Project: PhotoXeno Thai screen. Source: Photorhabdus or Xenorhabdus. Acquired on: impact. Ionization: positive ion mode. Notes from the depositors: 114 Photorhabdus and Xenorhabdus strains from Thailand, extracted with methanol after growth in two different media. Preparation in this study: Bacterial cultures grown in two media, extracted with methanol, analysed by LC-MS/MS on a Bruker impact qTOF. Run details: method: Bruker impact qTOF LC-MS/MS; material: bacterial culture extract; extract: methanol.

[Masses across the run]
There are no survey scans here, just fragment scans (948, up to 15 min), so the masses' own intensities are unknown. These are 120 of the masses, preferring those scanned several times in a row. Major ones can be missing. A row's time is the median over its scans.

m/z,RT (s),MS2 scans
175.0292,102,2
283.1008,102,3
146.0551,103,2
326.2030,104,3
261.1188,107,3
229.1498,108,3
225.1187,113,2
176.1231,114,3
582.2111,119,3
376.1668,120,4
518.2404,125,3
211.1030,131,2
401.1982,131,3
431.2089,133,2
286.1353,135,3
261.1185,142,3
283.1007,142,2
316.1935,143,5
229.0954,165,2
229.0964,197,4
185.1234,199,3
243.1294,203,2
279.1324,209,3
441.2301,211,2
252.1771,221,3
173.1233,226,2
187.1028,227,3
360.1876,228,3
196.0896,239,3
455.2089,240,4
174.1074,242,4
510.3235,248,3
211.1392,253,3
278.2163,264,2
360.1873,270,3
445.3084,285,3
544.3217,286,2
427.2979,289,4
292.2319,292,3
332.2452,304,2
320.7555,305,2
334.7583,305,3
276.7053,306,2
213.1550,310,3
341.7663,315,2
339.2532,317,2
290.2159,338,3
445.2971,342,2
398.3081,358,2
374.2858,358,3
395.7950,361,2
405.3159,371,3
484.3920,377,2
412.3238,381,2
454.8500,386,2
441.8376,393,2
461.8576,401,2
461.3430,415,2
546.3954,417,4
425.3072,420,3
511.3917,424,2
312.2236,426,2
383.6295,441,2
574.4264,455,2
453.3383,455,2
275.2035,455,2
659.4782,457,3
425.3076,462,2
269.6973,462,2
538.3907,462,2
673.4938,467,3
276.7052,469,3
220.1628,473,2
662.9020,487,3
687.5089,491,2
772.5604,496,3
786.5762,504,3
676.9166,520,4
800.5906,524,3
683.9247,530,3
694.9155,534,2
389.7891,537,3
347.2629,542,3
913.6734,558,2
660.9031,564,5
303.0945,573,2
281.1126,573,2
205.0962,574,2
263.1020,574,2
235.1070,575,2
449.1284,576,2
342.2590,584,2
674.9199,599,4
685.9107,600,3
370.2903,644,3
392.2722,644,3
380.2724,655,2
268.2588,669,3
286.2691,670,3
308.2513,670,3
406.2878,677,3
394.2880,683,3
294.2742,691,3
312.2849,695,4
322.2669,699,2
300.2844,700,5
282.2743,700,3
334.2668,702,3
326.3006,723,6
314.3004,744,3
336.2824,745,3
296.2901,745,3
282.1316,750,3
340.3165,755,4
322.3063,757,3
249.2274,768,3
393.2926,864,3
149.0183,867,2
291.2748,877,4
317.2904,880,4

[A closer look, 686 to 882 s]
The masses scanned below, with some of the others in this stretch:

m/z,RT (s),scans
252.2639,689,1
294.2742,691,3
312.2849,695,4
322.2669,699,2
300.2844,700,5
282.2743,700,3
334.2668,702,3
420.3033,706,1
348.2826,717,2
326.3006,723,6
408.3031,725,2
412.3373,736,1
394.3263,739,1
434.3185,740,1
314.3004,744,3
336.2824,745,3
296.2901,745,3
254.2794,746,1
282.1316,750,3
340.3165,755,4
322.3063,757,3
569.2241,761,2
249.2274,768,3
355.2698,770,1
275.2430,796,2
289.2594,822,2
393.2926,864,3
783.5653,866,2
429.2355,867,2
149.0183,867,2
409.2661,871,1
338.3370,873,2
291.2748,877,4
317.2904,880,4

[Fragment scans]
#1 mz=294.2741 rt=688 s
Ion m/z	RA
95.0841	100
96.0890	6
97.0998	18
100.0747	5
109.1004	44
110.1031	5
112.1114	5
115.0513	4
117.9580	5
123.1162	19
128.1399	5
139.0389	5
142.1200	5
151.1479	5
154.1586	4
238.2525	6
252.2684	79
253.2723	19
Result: Ranked ion formulas (unconfirmed): C19H36NO+ 0.29.

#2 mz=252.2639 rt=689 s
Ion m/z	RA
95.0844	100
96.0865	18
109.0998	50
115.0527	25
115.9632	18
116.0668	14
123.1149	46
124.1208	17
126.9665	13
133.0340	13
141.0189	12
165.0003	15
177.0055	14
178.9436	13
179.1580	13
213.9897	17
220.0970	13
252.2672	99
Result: Ranked ion formulas (unconfirmed): C17H34N+ 0.22.

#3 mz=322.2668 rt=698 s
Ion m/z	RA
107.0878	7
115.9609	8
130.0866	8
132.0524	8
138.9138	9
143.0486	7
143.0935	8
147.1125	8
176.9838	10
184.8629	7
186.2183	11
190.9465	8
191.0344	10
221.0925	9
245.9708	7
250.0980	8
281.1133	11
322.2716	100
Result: Tentative composition C18H37NNaO2+. Another ion of the same compound would help confirm this.

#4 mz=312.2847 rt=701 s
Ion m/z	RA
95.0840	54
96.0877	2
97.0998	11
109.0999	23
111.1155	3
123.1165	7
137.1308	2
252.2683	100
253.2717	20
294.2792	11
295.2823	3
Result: Ranked ion formulas (unconfirmed): C19H38NO2+ 0.31. Fragments with one fitting formula: 97.0998 C7H13+.

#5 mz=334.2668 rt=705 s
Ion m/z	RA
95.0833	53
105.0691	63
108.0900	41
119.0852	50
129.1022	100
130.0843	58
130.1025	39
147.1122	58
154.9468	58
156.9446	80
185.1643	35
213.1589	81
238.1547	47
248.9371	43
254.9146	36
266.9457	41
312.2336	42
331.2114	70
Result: Tentative composition C19H37NNaO2+. Another ion of the same compound would help confirm this. Much of the strong signal is not assigned to this ion.

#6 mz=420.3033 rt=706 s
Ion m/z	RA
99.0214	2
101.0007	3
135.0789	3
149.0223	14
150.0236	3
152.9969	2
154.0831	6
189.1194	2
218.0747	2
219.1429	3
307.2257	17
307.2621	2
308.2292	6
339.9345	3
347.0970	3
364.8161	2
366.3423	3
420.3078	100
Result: Tentative composition C23H43NNaO4+. Another ion of the same compound would help confirm this.

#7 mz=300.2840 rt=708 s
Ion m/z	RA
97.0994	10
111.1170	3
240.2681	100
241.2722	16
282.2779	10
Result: Tentative composition C18H38NO2+. A better scan would help confirm this.
Fragment ions:
  282.2779 = C18H36NO+ loss of H2O
  240.2681 = C16H34N+ loss of C2H4O2
  97.0994 = C7H13+

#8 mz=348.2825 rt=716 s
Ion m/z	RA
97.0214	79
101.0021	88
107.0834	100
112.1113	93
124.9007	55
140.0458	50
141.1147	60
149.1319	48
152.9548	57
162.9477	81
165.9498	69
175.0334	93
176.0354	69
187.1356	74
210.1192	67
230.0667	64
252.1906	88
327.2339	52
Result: Tentative composition C20H39NNaO2+. Another ion of the same compound would help confirm this.

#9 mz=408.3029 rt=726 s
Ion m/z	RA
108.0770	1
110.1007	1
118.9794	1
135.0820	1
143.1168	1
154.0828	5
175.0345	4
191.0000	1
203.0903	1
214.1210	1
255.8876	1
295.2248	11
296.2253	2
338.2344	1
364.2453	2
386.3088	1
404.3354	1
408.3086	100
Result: Likely formula C22H43NO4 ([M+Na]+, ion C22H43NNaO4+). Another ion of the same compound would help confirm this.
Fragment ions:
  408.3086 = C22H43NNaO4+ (precursor)
  364.2453 = C19H35NNaO4+ loss of C3H8
  154.0828 = C6H13NNaO2+
  108.0770 = C5H11NNa+

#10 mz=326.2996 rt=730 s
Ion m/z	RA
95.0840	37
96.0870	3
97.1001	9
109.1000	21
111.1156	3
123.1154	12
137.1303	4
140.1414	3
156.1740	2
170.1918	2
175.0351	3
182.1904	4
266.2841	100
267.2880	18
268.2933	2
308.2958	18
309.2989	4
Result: Tentative composition C20H40NO2+.
Fragment ions:
  308.2958 = C20H38NO+ loss of H2O
  266.2841 = C18H36N+ loss of C2H4O2
  123.1154 = C9H15+
  109.1000 = C8H13+
  97.1001 = C7H13+
  95.0840 = C7H11+

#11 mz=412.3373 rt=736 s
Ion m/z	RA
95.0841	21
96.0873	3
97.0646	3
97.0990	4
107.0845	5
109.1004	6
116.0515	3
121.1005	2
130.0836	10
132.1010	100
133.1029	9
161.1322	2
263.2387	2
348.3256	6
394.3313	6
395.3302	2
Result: Composition C24H46NO4+; not identified further. Likely class: Carboxylic acids and derivatives.
Fragment ions:
  394.3313 = C24H44NO3+ loss of H2O
  348.3256 = C23H42NO+ loss of CH2O2 + H2O
  132.1010 = C6H14NO2+
  130.0836 = C6H12NO2+
  109.1004 = C8H13+
  107.0845 = C8H11+
  97.0990 = C7H13+
  95.0841 = C7H11+

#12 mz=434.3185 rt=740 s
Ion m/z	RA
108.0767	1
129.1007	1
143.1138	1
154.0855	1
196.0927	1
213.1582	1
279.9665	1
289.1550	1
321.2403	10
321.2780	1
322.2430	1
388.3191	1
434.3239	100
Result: Likely formula C24H45NO4 ([M+Na]+, ion C24H45NNaO4+). Likely class: Carboxylic acids and derivatives.
Fragment ions:
  434.3239 = C24H45NNaO4+ (precursor)
  388.3191 = C23H43NNaO2+ loss of CH2O2
  196.0927 = C8H15NNaO3+
  154.0855 = C8H12NO2+
  108.0767 = C5H11NNa+

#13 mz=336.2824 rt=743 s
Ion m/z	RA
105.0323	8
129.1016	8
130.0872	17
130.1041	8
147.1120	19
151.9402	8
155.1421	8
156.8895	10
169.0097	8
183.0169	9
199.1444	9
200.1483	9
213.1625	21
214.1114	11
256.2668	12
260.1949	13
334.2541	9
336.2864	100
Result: Composition C19H39NNaO2+; not identified further. Another ion of the same compound would help confirm this.

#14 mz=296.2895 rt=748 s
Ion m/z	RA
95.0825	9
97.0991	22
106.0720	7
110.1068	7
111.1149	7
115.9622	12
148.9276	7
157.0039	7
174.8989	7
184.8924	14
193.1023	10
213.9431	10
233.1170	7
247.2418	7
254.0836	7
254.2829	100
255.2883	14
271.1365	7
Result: Ranked ion formulas (unconfirmed): C19H38NO+ 0.23. Fragments with one fitting formula: 111.1149 C8H15+, 97.0991 C7H13+.

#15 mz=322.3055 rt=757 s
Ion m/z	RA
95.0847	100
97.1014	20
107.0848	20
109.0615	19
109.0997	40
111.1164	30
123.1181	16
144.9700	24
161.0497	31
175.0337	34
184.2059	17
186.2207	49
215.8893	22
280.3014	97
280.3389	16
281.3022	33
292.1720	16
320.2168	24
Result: Composition C21H40NO+; not identified further. A better scan would help confirm this.

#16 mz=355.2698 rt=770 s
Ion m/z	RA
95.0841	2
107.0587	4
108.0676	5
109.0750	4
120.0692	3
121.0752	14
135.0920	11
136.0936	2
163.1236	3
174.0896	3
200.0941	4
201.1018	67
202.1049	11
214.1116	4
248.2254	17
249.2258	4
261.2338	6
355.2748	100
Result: Ranked ion formulas (unconfirmed): C23H35N2O+ 0.19.

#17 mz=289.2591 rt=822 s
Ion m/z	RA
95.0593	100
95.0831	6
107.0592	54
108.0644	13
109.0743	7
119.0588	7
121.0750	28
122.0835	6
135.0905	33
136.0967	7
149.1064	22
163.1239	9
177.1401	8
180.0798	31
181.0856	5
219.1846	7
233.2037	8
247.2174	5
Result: Ranked ion formulas (unconfirmed): C19H33N2+ 0.16.

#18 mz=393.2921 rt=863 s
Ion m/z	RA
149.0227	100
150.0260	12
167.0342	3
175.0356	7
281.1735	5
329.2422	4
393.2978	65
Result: Likely formula C22H42O4 ([M+Na]+, ion C22H42NaO4+).

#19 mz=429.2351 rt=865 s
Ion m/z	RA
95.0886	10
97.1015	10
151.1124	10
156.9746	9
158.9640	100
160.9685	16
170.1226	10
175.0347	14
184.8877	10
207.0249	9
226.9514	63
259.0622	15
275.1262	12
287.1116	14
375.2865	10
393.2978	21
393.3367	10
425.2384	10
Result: Fragments with one fitting formula: 151.1124 C10H15O+, 97.1015 C7H13+.

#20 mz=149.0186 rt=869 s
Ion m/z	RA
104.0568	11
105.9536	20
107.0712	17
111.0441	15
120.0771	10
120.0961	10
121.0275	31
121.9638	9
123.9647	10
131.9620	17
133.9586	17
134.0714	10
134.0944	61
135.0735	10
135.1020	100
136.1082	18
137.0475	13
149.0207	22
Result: No annotation.

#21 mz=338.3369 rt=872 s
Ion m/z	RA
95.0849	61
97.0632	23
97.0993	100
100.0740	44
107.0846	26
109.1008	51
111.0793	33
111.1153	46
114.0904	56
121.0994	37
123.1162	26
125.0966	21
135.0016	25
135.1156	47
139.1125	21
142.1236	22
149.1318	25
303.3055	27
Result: A weak lead: FA 22:1 amide, C22H43NO, [M+H]+.
Fragment ions:
  303.3055 = C22H39+ loss of H2O + NH3
  149.1318 = C11H17+
  142.1236 = C8H16NO+ loss of C14H28
  139.1125 = C9H15O+ loss of C13H29N
  135.1156 = C10H15+
  125.0966 = C8H13O+
  123.1162 = C9H15+
  121.0994 = C9H13+
  114.0904 = C6H12NO+
  111.1153 = C8H15+
  111.0793 = C7H11O+
  109.1008 = C8H13+
  107.0846 = C8H11+
  100.0740 = C5H10NO+
  97.0993 = C7H13+
  97.0632 = C6H9O+
  95.0849 = C7H11+

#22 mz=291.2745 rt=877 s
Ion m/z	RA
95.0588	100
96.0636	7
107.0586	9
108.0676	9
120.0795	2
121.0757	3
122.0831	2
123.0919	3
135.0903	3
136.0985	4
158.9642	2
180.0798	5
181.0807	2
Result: Ranked ion formulas (unconfirmed): C19H35N2+ 0.13.

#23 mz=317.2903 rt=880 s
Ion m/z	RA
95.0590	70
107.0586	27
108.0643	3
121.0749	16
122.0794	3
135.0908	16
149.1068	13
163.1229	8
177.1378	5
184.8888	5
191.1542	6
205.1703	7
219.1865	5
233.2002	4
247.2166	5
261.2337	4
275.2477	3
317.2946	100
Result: Tentative composition C21H37N2+.
Fragment ions:
  317.2946 = C21H37N2+ (precursor)
  261.2337 = C17H29N2+ loss of C4H8
  247.2166 = C16H27N2+ loss of C5H10
  233.2002 = C15H25N2+ loss of C6H12
  219.1865 = C14H23N2+ loss of C7H14
  205.1703 = C13H21N2+ loss of C8H16
  191.1542 = C12H19N2+ loss of C9H18
  177.1378 = C11H17N2+ loss of C10H20
  163.1229 = C10H15N2+ loss of C11H22
  149.1068 = C9H13N2+ loss of C12H24
  135.0908 = C8H11N2+ loss of C13H26
  121.0749 = C7H9N2+ loss of C14H28
  107.0586 = C6H7N2+
  95.0590 = C5H7N2+

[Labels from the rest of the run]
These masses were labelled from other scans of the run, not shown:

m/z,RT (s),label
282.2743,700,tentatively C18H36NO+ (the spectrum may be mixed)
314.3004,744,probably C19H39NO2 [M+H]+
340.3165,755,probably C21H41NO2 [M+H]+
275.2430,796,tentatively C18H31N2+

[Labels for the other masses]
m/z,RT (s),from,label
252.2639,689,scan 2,not assigned
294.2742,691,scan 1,not assigned
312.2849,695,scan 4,not assigned
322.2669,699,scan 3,tentatively C18H37NNaO2+
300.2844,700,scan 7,tentatively C18H38NO2+
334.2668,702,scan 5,tentatively C19H37NNaO2+ (the spectrum may be mixed)
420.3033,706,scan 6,tentatively C23H43NNaO4+
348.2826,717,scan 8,tentatively C20H39NNaO2+
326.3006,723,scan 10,tentatively C20H40NO2+
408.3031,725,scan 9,probably C22H43NO4 [M+Na]+
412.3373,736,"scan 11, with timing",probably [M+H]+ of the molecule that gives 434.3185 (C24H45NO4)
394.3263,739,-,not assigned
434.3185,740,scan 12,probably C24H45NO4 [M+Na]+
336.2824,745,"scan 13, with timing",probably [M+Na]+ of the molecule that gives 314.3004 (C19H39NO2)
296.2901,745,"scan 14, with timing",probably [M+H-H2O]+ of the molecule that gives 314.3004 (C19H39NO2)
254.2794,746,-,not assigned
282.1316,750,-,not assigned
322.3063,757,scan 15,probably C21H40NO+
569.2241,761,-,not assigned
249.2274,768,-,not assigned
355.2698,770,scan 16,not assigned
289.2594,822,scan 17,not assigned
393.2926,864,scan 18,probably C22H42O4 [M+Na]+
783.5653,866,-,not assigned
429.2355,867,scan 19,not assigned
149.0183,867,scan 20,not assigned
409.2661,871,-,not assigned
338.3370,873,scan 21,"tentatively FA 22:1 amide, C22H43NO [M+H]+, usually a lab contaminant"
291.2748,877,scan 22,not assigned
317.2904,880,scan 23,tentatively C21H37N2+

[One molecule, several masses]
- At 740 s, 2 masses probably come from one molecule, C24H45NO4: 434.3185 [M+Na]+ and 412.3373 [M+H]+.
- At 744 s, 3 masses probably come from one molecule, C19H39NO2: 314.3004 [M+H]+, 336.2824 [M+Na]+ and 296.2901 [M+H-H2O]+.